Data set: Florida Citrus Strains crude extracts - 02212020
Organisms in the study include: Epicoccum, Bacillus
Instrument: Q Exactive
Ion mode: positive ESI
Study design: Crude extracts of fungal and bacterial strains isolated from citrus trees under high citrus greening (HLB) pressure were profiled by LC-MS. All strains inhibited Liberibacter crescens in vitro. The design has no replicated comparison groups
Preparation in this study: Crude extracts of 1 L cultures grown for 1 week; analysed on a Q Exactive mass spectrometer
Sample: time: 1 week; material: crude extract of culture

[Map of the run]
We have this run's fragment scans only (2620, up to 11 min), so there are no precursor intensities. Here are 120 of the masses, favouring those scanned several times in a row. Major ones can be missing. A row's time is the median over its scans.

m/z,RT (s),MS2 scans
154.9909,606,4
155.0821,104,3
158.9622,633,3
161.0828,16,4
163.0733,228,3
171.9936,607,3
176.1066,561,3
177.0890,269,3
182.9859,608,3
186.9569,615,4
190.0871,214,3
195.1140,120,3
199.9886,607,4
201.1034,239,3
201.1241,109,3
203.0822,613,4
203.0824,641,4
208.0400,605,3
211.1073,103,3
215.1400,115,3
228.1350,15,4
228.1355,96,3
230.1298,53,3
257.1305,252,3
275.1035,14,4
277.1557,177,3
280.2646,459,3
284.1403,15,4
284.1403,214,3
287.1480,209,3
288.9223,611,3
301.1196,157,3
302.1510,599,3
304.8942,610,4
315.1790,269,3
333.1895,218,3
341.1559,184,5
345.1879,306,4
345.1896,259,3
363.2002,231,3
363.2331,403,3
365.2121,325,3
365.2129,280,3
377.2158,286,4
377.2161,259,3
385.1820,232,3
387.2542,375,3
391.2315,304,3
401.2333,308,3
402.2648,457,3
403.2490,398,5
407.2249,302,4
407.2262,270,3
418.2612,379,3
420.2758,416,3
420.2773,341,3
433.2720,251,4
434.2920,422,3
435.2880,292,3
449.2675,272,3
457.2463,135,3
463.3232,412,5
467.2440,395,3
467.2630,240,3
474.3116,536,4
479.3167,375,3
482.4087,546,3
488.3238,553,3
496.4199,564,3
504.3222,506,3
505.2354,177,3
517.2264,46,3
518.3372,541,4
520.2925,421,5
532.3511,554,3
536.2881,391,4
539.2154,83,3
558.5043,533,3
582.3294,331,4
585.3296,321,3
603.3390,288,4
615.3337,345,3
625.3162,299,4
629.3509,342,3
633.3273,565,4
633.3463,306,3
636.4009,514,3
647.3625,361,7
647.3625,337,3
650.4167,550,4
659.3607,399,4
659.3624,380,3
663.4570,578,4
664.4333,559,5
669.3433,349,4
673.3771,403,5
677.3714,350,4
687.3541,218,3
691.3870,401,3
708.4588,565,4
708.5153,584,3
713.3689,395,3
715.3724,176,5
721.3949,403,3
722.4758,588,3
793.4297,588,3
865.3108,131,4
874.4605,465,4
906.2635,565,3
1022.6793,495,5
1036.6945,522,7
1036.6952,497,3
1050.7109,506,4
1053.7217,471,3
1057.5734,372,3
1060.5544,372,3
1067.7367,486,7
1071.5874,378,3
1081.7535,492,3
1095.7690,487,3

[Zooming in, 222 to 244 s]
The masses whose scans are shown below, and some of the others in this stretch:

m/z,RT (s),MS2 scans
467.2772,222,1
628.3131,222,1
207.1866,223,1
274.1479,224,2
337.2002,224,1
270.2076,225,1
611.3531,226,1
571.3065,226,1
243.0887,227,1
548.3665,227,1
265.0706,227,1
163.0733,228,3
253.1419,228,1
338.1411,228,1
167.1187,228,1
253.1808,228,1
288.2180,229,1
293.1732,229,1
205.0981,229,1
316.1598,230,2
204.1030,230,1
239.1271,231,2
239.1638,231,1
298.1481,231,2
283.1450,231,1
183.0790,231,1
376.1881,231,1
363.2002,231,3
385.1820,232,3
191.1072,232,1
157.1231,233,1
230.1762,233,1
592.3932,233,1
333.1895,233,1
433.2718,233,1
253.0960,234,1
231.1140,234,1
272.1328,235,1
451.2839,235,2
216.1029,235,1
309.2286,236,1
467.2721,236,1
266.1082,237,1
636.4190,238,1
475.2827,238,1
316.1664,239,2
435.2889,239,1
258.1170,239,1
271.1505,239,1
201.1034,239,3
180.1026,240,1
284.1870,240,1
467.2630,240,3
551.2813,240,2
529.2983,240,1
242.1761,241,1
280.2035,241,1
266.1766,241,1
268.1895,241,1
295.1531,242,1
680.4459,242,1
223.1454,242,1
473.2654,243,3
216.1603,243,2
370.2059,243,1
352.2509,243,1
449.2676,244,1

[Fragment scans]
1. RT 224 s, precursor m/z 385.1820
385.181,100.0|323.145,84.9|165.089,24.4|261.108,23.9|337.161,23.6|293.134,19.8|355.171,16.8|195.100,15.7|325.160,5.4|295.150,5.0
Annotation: Ion formula probably C13H26N6NaO6+. Confidence 0.51.
Peak assignments:
  293.134: C10H18N6NaO3+ (C3H8O3 lost)
  295.150: C10H20N6NaO3+ (C3H6O3 lost)
  323.145: C11H20N6NaO4+ (C2H6O2 lost)
  325.160: C11H22N6NaO4+ (C2H4O2 lost)
  337.161: C12H22N6NaO4+ (CH4O2 lost)
  355.171: C12H24N6NaO5+ (CH2O lost)
  385.181: precursor

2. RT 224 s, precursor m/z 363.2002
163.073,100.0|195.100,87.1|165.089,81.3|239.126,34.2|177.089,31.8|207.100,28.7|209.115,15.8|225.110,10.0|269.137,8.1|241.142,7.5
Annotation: Ion C13H27N6O6+, likely [M+H]+ of C13H26N6O6; structure open. Confidence 0.93.
Ranked candidates for C13H26N6O6 [M+H]+:
  COCN(CO)c1nc(N(CO)COC)nc(N(COC)COC)n1, p=0.47
  COCN(COC)c1nc(N(CO)CO)nc(N(COC)COC)n1, p=0.21
  COCN(CO)c1nc(N(COC)COC)nc(N(CO)C(C)O)n1, p=0.03
  other, p=0.29
Peak assignments:
  163.073: C6H7N6+
  165.089: C6H9N6+
  177.089: C7H9N6+
  195.100: C7H11N6O+
  225.110: C7H17N2O6+
  269.137: C10H17N6O3+

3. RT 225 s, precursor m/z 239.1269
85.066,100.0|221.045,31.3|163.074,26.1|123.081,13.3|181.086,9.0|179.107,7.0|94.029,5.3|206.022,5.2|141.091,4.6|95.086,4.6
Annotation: Small ions: 123.081 C8H11O+, 85.066 C5H9O+.

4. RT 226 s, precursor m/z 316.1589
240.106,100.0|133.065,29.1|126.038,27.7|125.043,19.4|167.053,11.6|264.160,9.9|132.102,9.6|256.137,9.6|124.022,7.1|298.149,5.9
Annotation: Ion C15H26NO4S+, likely [M+H]+ of C15H25NO4S; structure open. Confidence 0.83.
Peak assignments:
  124.022: C6H6NS+
  125.043: C7H9S+
  126.038: C6H8NS+
  132.102: C6H14NO2+
  133.065: C9H9O+
  167.053: C9H11OS+
  240.106: C12H18NO2S+ (C3H8O2 lost)
  256.137: C13H22NO2S+ (C2H4O2 lost)
  264.160: C15H22NO3+
  298.149: C15H24NO3S+ (H2O lost)

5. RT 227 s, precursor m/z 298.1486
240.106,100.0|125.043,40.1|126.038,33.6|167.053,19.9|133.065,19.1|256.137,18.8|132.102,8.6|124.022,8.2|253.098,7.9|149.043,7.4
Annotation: Comes out with scan 4, and together they fit one molecule, C15H25NO4S, as [M+H]+ there and [M+H-H2O]+ here. The ion is then C15H24NO3S+.
Peak assignments:
  124.022: C6H6NS+
  125.043: C7H9S+
  126.038: C6H8NS+
  132.102: C6H14NO2+
  133.065: C9H9O+
  149.043: C9H9S+
  167.053: C9H11OS+
  240.106: C12H18NO2S+ (C3H6O lost)
  256.137: C13H22NO2S+ (C2H2O lost)

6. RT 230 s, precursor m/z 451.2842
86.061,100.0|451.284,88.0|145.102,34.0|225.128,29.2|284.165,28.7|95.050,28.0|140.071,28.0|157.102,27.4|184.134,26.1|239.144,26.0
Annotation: Small ions: 157.102 C12H13+, 145.102 C11H13+, 140.071 C7H10NO2+, 95.050 C6H7O+, 86.061 C4H8NO+.

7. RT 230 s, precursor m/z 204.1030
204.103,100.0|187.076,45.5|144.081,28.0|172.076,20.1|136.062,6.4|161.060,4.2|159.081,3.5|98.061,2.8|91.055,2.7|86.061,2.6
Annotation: Composition C12H14NO2+; not identified further. This ion alone may not settle the call. Confidence 0.90.
Peak assignments:
  86.061: C4H8NO+
  91.055: C7H7+
  98.061: C5H8NO+
  144.081: C10H10N+ (C2H4O2 lost)
  159.081: C11H11O+ (CH3NO lost)
  161.060: C10H9O2+ (C2H5N lost)
  172.076: C11H10NO+ (CH4O lost)
  187.076: C12H11O2+ (NH3 lost)
  204.103: precursor

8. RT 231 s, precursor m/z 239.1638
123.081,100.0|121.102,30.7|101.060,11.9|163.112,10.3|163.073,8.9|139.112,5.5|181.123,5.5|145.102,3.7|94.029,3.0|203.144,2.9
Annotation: Ion C14H23O3+, likely [M+H]+ of C14H22O3; structure open. Confidence 0.84.
Peak assignments:
  101.060: C5H9O2+
  121.102: C9H13+
  123.081: C8H11O+
  139.112: C9H15O+
  163.112: C11H15O+ (C3H8O2 lost)
  181.123: C11H17O2+ (C3H6O lost)

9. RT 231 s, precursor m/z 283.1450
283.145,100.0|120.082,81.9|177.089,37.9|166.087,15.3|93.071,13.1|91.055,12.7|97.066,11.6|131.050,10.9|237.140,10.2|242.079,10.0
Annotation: Ion C17H19N2O2+, likely [M+H]+ of C17H18N2O2; structure open. Confidence 0.84.
Ranked candidates for C17H18N2O2 [M+H]+:
  N=C(Cc1ccccc1)NC(Cc1ccccc1)C(=O)O (in silico), p=0.07
  2-amino-3-phenyl-N-(2-phenylacetyl)propanamide, NC(Cc1ccccc1)C(=O)NC(=O)Cc1ccccc1, p=0.04
  other, p=0.89
Peak assignments:
  91.055: C7H7+
  93.071: C7H9+
  97.066: C6H9O+
  120.082: C8H10N+
  131.050: C9H7O+
  166.087: C9H12NO2+
  237.140: C16H17N2+ (CH2O2 lost)
  283.145: precursor

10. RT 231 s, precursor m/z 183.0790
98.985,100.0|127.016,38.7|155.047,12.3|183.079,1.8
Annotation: C6H15O4P, seen as [M+H]+; assigned to Triethyl phosphate, CCOP(=O)(OCC)OCC. Confidence 0.98.
Ranked candidates for C6H15O4P [M+H]+:
  Triethyl phosphate, CCOP(=O)(OCC)OCC, p=0.98
  other, p=0.02
Peak assignments:
  98.985: H4O4P+ (C6H12 lost)
  127.016: C2H8O4P+ (C4H8 lost)
  155.047: C4H12O4P+ (C2H4 lost)
  183.079: precursor

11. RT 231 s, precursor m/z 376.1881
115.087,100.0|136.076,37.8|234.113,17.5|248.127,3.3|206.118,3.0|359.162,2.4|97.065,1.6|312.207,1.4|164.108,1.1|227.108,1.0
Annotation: Formula only (level 4): C19H25N3O5, [M+H]+.
Peak assignments:
  115.087: C5H11N2O+
  136.076: C8H10NO+
  234.113: C13H16NO3+

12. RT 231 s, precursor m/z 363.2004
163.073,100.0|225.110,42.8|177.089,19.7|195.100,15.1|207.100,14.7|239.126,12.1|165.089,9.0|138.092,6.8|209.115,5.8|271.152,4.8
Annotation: Ion C13H27N6O6+, likely [M+H]+ of C13H26N6O6; structure open. Confidence 0.94. Class: Organonitrogen compounds.
Ranked candidates for C13H26N6O6 [M+H]+:
  COCN(CO)c1nc(N(CO)COC)nc(N(COC)COC)n1, p=0.47
  COCN(COC)c1nc(N(CO)CO)nc(N(COC)COC)n1, p=0.21
  COCN(CO)c1nc(N(COC)COC)nc(N(CO)C(C)O)n1, p=0.03
  other, p=0.29
Peak assignments:
  138.092: C8H12NO+
  163.073: C6H7N6+
  165.089: C6H9N6+
  177.089: C7H9N6+
  195.100: C7H11N6O+
  239.126: C8H19N2O6+
  271.152: C10H19N6O3+ (C3H8O3 lost)

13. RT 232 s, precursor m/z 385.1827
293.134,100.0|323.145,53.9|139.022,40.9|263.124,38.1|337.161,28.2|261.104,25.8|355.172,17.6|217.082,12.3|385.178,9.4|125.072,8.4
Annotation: Elutes with scan 2, and the two masses fit one molecule, C13H26N6O6, as [M+H]+ there and [M+Na]+ here. [M+Na]+ of C13H26N6O6; best candidate, uncertain: COCN(CO)c1nc(N(CO)COC)nc(N(COC)COC)n1. Confidence 0.50.
Ranked candidates for C13H26N6O6 [M+Na]+:
  COCN(CO)c1nc(N(CO)COC)nc(N(COC)COC)n1, p=0.50
  COCN(COC)c1nc(N(CO)CO)nc(N(COC)COC)n1, p=0.10
  other, p=0.40
Peak assignments:
  125.072: C6H9N2O+
  293.134: C10H18N6NaO3+ (C3H8O3 lost)
  323.145: C11H20N6NaO4+ (C2H6O2 lost)
  337.161: C12H22N6NaO4+ (CH4O2 lost)
  355.172: C12H24N6NaO5+ (CH2O lost)
  385.178: precursor

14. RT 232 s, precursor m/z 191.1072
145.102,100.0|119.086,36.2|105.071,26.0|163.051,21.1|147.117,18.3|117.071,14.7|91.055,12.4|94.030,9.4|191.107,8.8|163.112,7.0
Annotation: Composition C12H15O2+; not identified further. Confidence 1.00.
Peak assignments:
  91.055: C7H7+
  105.071: C8H9+ (C4H6O2 lost)
  117.071: C9H9+ (C3H6O2 lost)
  119.086: C9H11+ (C3H4O2 lost)
  145.102: C11H13+ (CH2O2 lost)
  147.117: C11H15+ (CO2 lost)
  163.112: C11H15O+ (CO lost)
  191.107: precursor

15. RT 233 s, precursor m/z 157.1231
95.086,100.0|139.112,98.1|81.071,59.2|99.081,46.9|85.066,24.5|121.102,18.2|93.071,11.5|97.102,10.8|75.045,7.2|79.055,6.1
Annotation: Ion C9H17O2+, likely [M+H]+ of C9H16O2; structure open. Confidence 0.97.
Ranked candidates for C9H16O2 [M+H]+:
  Delta-nonalactone, CCCCC1CCCC(=O)O1, p=0.31
  -Nonanolactone, CCCCCC1CCC(=O)O1, p=0.10
  3-Methyl-4-octanolide, CCCCC1OC(=O)CC1C, p=0.03
  other, p=0.56
Peak assignments:
  75.045: C3H7O2+ (C6H10 lost)
  79.055: C6H7+
  81.071: C6H9+ (C3H8O2 lost)
  85.066: C5H9O+ (C4H8O lost)
  93.071: C7H9+
  95.086: C7H11+ (C2H6O2 lost)
  97.102: C7H13+ (C2H4O2 lost)
  99.081: C6H11O+ (C3H6O lost)
  121.102: C9H13+ (2 H2O lost)
  139.112: C9H15O+ (H2O lost)

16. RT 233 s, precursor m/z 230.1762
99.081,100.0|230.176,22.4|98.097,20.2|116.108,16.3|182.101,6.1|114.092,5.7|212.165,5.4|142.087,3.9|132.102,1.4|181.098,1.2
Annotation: Ion C12H24NO3+, likely [M+H]+ of C12H23NO3; structure open. Confidence 0.94.
Peak assignments:
  98.097: C6H12N+
  99.081: C6H11O+
  114.092: C6H12NO+
  116.108: C6H14NO+
  212.165: C12H22NO2+ (H2O lost)
  230.176: precursor

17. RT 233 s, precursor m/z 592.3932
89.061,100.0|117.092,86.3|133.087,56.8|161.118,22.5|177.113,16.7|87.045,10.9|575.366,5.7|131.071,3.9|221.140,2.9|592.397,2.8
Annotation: [M+NH4]+ of C26H54O13; best candidate, uncertain: CCOCCOCCOCCOCCOCCOCCOCCOCCOCCOCCOCCOCCO. Confidence 0.61.
Ranked candidates for C26H54O13 [M+NH4]+:
  CCOCCOCCOCCOCCOCCOCCOCCOCCOCCOCCOCCOCCO, p=0.61
  other, p=0.39
Peak assignments:
  87.045: C4H7O2+
  89.061: C4H9O2+
  117.092: C6H13O2+
  133.087: C6H13O3+
  161.118: C8H17O3+
  177.113: C8H17O4+
  575.366: C26H55O13+ (NH3 lost)
  592.397: precursor

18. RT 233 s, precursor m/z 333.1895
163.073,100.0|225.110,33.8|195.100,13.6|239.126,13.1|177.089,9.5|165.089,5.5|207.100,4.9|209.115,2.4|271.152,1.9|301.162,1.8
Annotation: Ion C12H25N6O5+, likely [M+H]+ of C12H24N6O5; structure open. Confidence 0.98.
Ranked candidates for C12H24N6O5 [M+H]+:
  COCN(COC)c1nc(NCO)nc(N(COC)COC)n1, p=0.47
  COCNc1nc(N(CO)COC)nc(N(COC)COC)n1, p=0.30
  other, p=0.23
Peak assignments:
  163.073: C6H7N6+
  165.089: C6H9N6+
  177.089: C7H9N6+
  207.100: C7H15N2O5+
  239.126: C9H15N6O2+

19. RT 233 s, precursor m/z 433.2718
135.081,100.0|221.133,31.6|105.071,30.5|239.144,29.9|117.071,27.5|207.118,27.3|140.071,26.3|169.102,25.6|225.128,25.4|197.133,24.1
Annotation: Formula candidates: C24H37N2O5+, score 0.76. If C24H37N2O5+: fragment formulas: 239.144 C17H19O+, 225.128 C16H17O+, 221.133 C17H17+, 207.118 C16H15+, 197.133 C15H17+, 169.102 C13H13+, 140.071 C7H10NO2+, 135.081 C9H11O+, 117.071 C9H9+, 105.071 C8H9+.

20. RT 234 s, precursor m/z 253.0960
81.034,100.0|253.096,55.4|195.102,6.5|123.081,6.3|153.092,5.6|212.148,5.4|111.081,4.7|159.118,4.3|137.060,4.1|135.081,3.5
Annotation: Ion formula probably C13H14N2NaO2+. A better scan would help confirm this. Confidence 0.89.
Peak assignments:
  81.034: C5H5O+
  111.081: C7H11O+
  123.081: C8H11O+
  137.060: C8H9O2+
  153.092: C9H13O2+
  253.096: precursor

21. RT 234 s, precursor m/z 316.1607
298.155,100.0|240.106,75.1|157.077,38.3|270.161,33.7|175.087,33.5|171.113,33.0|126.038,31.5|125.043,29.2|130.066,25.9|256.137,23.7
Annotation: Small ions: 171.113 C8H15N2O2+, 157.077 C10H9N2+.

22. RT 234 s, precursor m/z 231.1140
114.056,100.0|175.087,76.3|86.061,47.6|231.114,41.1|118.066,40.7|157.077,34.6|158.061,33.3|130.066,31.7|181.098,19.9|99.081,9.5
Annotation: Composition C13H15N2O2+; not identified further. Confidence 1.00.
Peak assignments:
  86.061: C4H8NO+
  99.081: C6H11O+
  114.056: C5H8NO2+
  118.066: C8H8N+
  130.066: C9H8N+
  157.077: C10H9N2+ (C3H6O2 lost)
  158.061: C10H8NO+ (C3H7NO lost)
  175.087: C10H11N2O+ (C3H4O lost)
  181.098: C9H13N2O2+ (C4H2 lost)
  231.114: precursor

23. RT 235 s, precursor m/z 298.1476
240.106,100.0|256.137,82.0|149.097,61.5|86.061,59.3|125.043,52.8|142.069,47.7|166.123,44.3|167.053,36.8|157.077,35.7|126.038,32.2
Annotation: Elutes with scan 4, and together they fit one molecule, C15H25NO4S, as [M+H]+ there and [M+H-H2O]+ here. From this scan alone: Precursor loses C2H2O to 256.137. Formula candidates: C15H24NO3S+, score 0.53. The first would be C15H23NO3S as [M+H]+. If C15H24NO3S+: fragments: 256.137 C13H22NO2S+, 240.106 C12H18NO2S+, 167.053 C9H11OS+, 166.123 C10H16NO+, 149.097 C10H13O+, 142.069 C7H12NS+, 126.038 C6H8NS+, 125.043 C7H9S+, 86.061 C4H8NO+.

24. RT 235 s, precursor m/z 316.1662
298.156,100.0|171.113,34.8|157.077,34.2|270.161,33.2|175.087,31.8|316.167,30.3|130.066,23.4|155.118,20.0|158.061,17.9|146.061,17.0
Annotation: Level 2: C17H21N3O3 | [M+H]+ | CC(C)CC1NC(=O)C2CC3(O)c4ccccc4NC3N2C1=O A positional isomer or stereoisomer could give the same spectrum.
Peak assignments:
  130.066: C9H8N+
  146.061: C9H8NO+
  155.118: C8H15N2O+
  157.077: C10H9N2+
  158.061: C10H8NO+
  171.113: C8H15N2O2+
  175.087: C10H11N2O+
  270.161: C16H20N3O+ (CH2O2 lost)
  298.156: C17H20N3O2+ (H2O lost)
  316.167: precursor

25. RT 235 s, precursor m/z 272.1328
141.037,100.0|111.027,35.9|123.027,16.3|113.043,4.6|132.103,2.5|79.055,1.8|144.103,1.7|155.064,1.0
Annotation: Ion formula probably C13H22NO3S+. Confidence 0.76.
Peak assignments:
  111.027: C6H7S+
  113.043: C6H9S+
  123.027: C7H7S+
  141.037: C7H9OS+

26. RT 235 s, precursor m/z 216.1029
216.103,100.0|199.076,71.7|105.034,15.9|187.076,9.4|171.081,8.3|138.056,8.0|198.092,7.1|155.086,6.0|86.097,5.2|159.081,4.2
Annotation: Composition C13H14NO2+; not identified further. Confidence 1.00.
Peak assignments:
  105.034: C7H5O+
  138.056: C7H8NO2+ (C6H6 lost)
  155.086: C12H11+ (CH3NO2 lost)
  159.081: C11H11O+ (C2H3NO lost)
  171.081: C12H11O+ (CH3NO lost)
  187.076: C12H11O2+ (CH3N lost)
  198.092: C13H12NO+ (H2O lost)
  199.076: C13H11O2+ (NH3 lost)
  216.103: precursor

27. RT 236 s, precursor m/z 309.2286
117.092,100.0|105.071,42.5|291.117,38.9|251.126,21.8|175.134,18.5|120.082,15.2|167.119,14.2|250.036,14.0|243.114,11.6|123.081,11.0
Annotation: Small ions: 167.119 C9H15N2O+, 120.082 C8H10N+, 117.092 C6H13O2+, 105.071 C8H9+.

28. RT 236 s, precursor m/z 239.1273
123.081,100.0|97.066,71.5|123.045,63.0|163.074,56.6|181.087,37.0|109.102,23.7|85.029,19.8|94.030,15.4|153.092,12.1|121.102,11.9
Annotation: Ion formula probably C11H20NaO4+. A better scan would help confirm this. Confidence 0.65.
Ranked candidates for C11H20O4 [M+Na]+:
  1-acetyloxyheptyl acetate, CCCCCCC(OC(C)=O)OC(C)=O, p=0.10
  other, p=0.90
Peak assignments:
  85.029: C4H5O2+
  97.066: C6H9O+
  109.102: C8H13+
  121.102: C9H13+
  123.045: C7H7O2+
  123.081: C8H11O+
  153.092: C9H13O2+
  163.074: C8H12NaO2+ (C3H8O2 lost)

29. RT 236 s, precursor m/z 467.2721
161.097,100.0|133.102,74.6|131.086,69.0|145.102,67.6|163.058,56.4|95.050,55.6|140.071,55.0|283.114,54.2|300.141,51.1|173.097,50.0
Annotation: Small ions: 145.102 C11H13+, 140.071 C7H10NO2+, 133.102 C10H13+, 131.086 C10H11+, 95.050 C6H7O+.

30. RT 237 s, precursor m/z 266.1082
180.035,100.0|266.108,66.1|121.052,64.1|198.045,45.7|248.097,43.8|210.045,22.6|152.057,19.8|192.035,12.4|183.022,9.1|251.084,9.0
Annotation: Ion C11H16N5OS+, likely [M+H]+ of C11H15N5OS; structure open. Confidence 0.95.
Ranked candidates for C11H15N5OS [M+H]+:
  CC(C)=CCNc1nc(S(C)=O)nc2nc[nH]c12 (in silico), p=0.21
  other, p=0.79
Peak assignments:
  121.052: C5H5N4+
  152.057: C5H6N5O+
  180.035: C6H6N5S+ (C5H10O lost)
  192.035: C7H6N5S+ (C4H10O lost)
  198.045: C6H8N5OS+ (C5H8 lost)
  210.045: C7H8N5OS+ (C4H8 lost)
  248.097: C11H14N5S+ (H2O lost)
  266.108: precursor

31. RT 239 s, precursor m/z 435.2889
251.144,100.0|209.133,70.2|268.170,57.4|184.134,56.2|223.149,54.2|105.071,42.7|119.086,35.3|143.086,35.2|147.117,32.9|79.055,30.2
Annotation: Small ions: 147.117 C11H15+, 143.086 C11H11+, 119.086 C9H11+, 105.071 C8H9+, 79.055 C6H7+.

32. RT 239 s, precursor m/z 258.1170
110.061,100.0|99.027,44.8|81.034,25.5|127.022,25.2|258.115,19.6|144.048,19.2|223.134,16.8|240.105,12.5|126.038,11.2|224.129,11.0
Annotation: Ion C12H20NO3S+, likely [M+H]+ of C12H19NO3S; structure open. Confidence 0.83.
Peak assignments:
  81.034: C5H5O+
  99.027: C5H7S+
  110.061: C6H8NO+
  126.038: C6H8NS+
  127.022: C6H7OS+
  144.048: C6H10NOS+
  224.129: C12H18NO3+ (H2S lost)
  258.115: precursor

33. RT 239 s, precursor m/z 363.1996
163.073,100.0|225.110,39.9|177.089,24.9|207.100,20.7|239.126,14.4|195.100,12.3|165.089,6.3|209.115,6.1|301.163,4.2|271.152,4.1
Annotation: Comes out with scan 13, and together they fit one molecule, C13H26N6O6, as [M+Na]+ there and [M+H]+ here. So this ion is probably C13H27N6O6+.
Ranked candidates for C13H26N6O6 [M+H]+:
  COCN(CO)c1nc(N(CO)COC)nc(N(COC)COC)n1, p=0.47
  COCN(COC)c1nc(N(CO)CO)nc(N(COC)COC)n1, p=0.21
  COCN(CO)c1nc(N(COC)COC)nc(N(CO)C(C)O)n1, p=0.03
  other, p=0.29
Peak assignments:
  163.073: C6H7N6+
  165.089: C6H9N6+
  177.089: C7H9N6+
  195.100: C7H11N6O+
  209.115: C7H17N2O5+
  239.126: C8H19N2O6+
  271.152: C10H19N6O3+ (C3H8O3 lost)
  301.163: C11H21N6O4+ (C2H6O2 lost)

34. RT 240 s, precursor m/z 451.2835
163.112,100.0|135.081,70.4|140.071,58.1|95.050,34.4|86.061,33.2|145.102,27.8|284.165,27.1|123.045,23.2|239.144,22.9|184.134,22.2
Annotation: Small ions: 163.112 C11H15O+, 145.102 C11H13+, 140.071 C7H10NO2+, 135.081 C9H11O+, 123.045 C7H7O2+, 95.050 C6H7O+, 86.061 C4H8NO+.

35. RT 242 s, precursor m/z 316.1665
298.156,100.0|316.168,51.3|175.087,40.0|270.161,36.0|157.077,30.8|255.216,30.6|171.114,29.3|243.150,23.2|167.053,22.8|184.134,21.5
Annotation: Level 3: C17H21N3O3 | [M+H]+ | CC(C)CC1NC(=O)C2CC3(O)c4ccccc4NC3N2C1=O or isomer.
Peak assignments:
  157.077: C10H9N2+
  171.114: C8H15N2O2+
  175.087: C10H11N2O+
  243.150: C15H19N2O+ (C2H3NO2 lost)
  270.161: C16H20N3O+ (CH2O2 lost)
  298.156: C17H20N3O2+ (H2O lost)
  316.168: precursor

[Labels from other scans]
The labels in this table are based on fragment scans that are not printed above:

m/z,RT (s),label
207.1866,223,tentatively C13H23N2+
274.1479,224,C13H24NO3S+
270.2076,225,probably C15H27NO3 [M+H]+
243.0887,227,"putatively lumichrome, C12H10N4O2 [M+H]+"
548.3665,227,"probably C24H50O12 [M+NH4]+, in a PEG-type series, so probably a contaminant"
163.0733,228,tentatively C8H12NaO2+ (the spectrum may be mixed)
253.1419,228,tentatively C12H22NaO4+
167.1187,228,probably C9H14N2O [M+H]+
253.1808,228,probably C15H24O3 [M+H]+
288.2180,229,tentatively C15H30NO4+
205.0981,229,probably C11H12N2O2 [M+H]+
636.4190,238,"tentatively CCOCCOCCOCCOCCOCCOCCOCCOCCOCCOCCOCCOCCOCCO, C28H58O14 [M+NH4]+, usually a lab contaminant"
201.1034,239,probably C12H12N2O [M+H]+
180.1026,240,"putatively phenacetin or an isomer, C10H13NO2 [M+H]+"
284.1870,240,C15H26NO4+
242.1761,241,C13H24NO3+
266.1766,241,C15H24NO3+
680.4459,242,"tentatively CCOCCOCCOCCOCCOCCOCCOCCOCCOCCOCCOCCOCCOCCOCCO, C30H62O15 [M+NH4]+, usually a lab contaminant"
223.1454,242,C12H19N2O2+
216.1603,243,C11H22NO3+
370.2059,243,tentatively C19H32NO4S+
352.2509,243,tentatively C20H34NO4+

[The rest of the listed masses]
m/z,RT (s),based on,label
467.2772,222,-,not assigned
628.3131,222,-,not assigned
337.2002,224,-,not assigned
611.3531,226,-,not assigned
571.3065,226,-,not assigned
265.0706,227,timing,probably [M+Na]+ of the molecule that gives 243.0887 (putatively lumichrome)
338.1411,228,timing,probably [M+Na]+ of the molecule that gives 316.1598 (C15H25NO4S)
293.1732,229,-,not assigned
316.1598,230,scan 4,probably C15H25NO4S [M+H]+
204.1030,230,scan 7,probably C12H14NO2+
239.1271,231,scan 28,tentatively C11H20NaO4+
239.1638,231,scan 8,probably C14H22O3 [M+H]+
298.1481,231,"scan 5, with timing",probably [M+H-H2O]+ of the molecule that gives 316.1598 (C15H25NO4S)
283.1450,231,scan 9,probably C17H18N2O2 [M+H]+
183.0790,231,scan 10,"Triethyl phosphate, C6H15O4P [M+H]+, usually a lab contaminant"
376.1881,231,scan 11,probably C19H25N3O5 [M+H]+
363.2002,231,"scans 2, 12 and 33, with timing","probably [M+H]+ of the molecule that gives 385.1820 (tentatively COCN(CO)c1nc(N(CO)COC)nc(N(COC)COC)n1), usually a lab contaminant"
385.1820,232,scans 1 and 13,"tentatively COCN(CO)c1nc(N(CO)COC)nc(N(COC)COC)n1, C13H26N6O6 [M+Na]+, usually a lab contaminant"
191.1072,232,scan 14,C12H15O2+
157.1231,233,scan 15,probably C9H16O2 [M+H]+
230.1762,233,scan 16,probably C12H23NO3 [M+H]+
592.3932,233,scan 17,"tentatively CCOCCOCCOCCOCCOCCOCCOCCOCCOCCOCCOCCOCCO, C26H54O13 [M+NH4]+, usually a lab contaminant"
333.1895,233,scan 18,probably C12H24N6O5 [M+H]+
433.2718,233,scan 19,not assigned
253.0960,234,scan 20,tentatively C13H14N2NaO2+
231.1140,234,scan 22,C13H15N2O2+
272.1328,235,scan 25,tentatively C13H22NO3S+
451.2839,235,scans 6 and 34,not assigned
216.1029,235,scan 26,C13H14NO2+
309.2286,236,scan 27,not assigned
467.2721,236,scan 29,not assigned
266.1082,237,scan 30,probably C11H15N5OS [M+H]+
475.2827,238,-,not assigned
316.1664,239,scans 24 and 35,"putatively CC(C)CC1NC(=O)C2CC3(O)c4ccccc4NC3N2C1=O or an isomer, C17H21N3O3 [M+H]+"
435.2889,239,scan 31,not assigned
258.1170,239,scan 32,probably C12H19NO3S [M+H]+
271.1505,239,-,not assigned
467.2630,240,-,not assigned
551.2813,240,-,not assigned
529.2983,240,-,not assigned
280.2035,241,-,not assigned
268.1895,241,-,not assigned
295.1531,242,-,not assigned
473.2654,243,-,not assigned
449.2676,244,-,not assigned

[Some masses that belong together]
- At 227 s, 2 masses probably come from one molecule, putatively lumichrome (C12H10N4O2): 243.0887 [M+H]+ and 265.0706 [M+Na]+.
- At 230 s, 3 masses probably come from one molecule, C15H25NO4S: 316.1598 [M+H]+, 338.1411 [M+Na]+ and 298.1481 [M+H-H2O]+.
- At 232 s, 2 masses probably come from one molecule, tentatively COCN(CO)c1nc(N(CO)COC)nc(N(COC)COC)n1 (C13H26N6O6), usually a lab contaminant: 385.1820 [M+Na]+ and 363.2002 [M+H]+.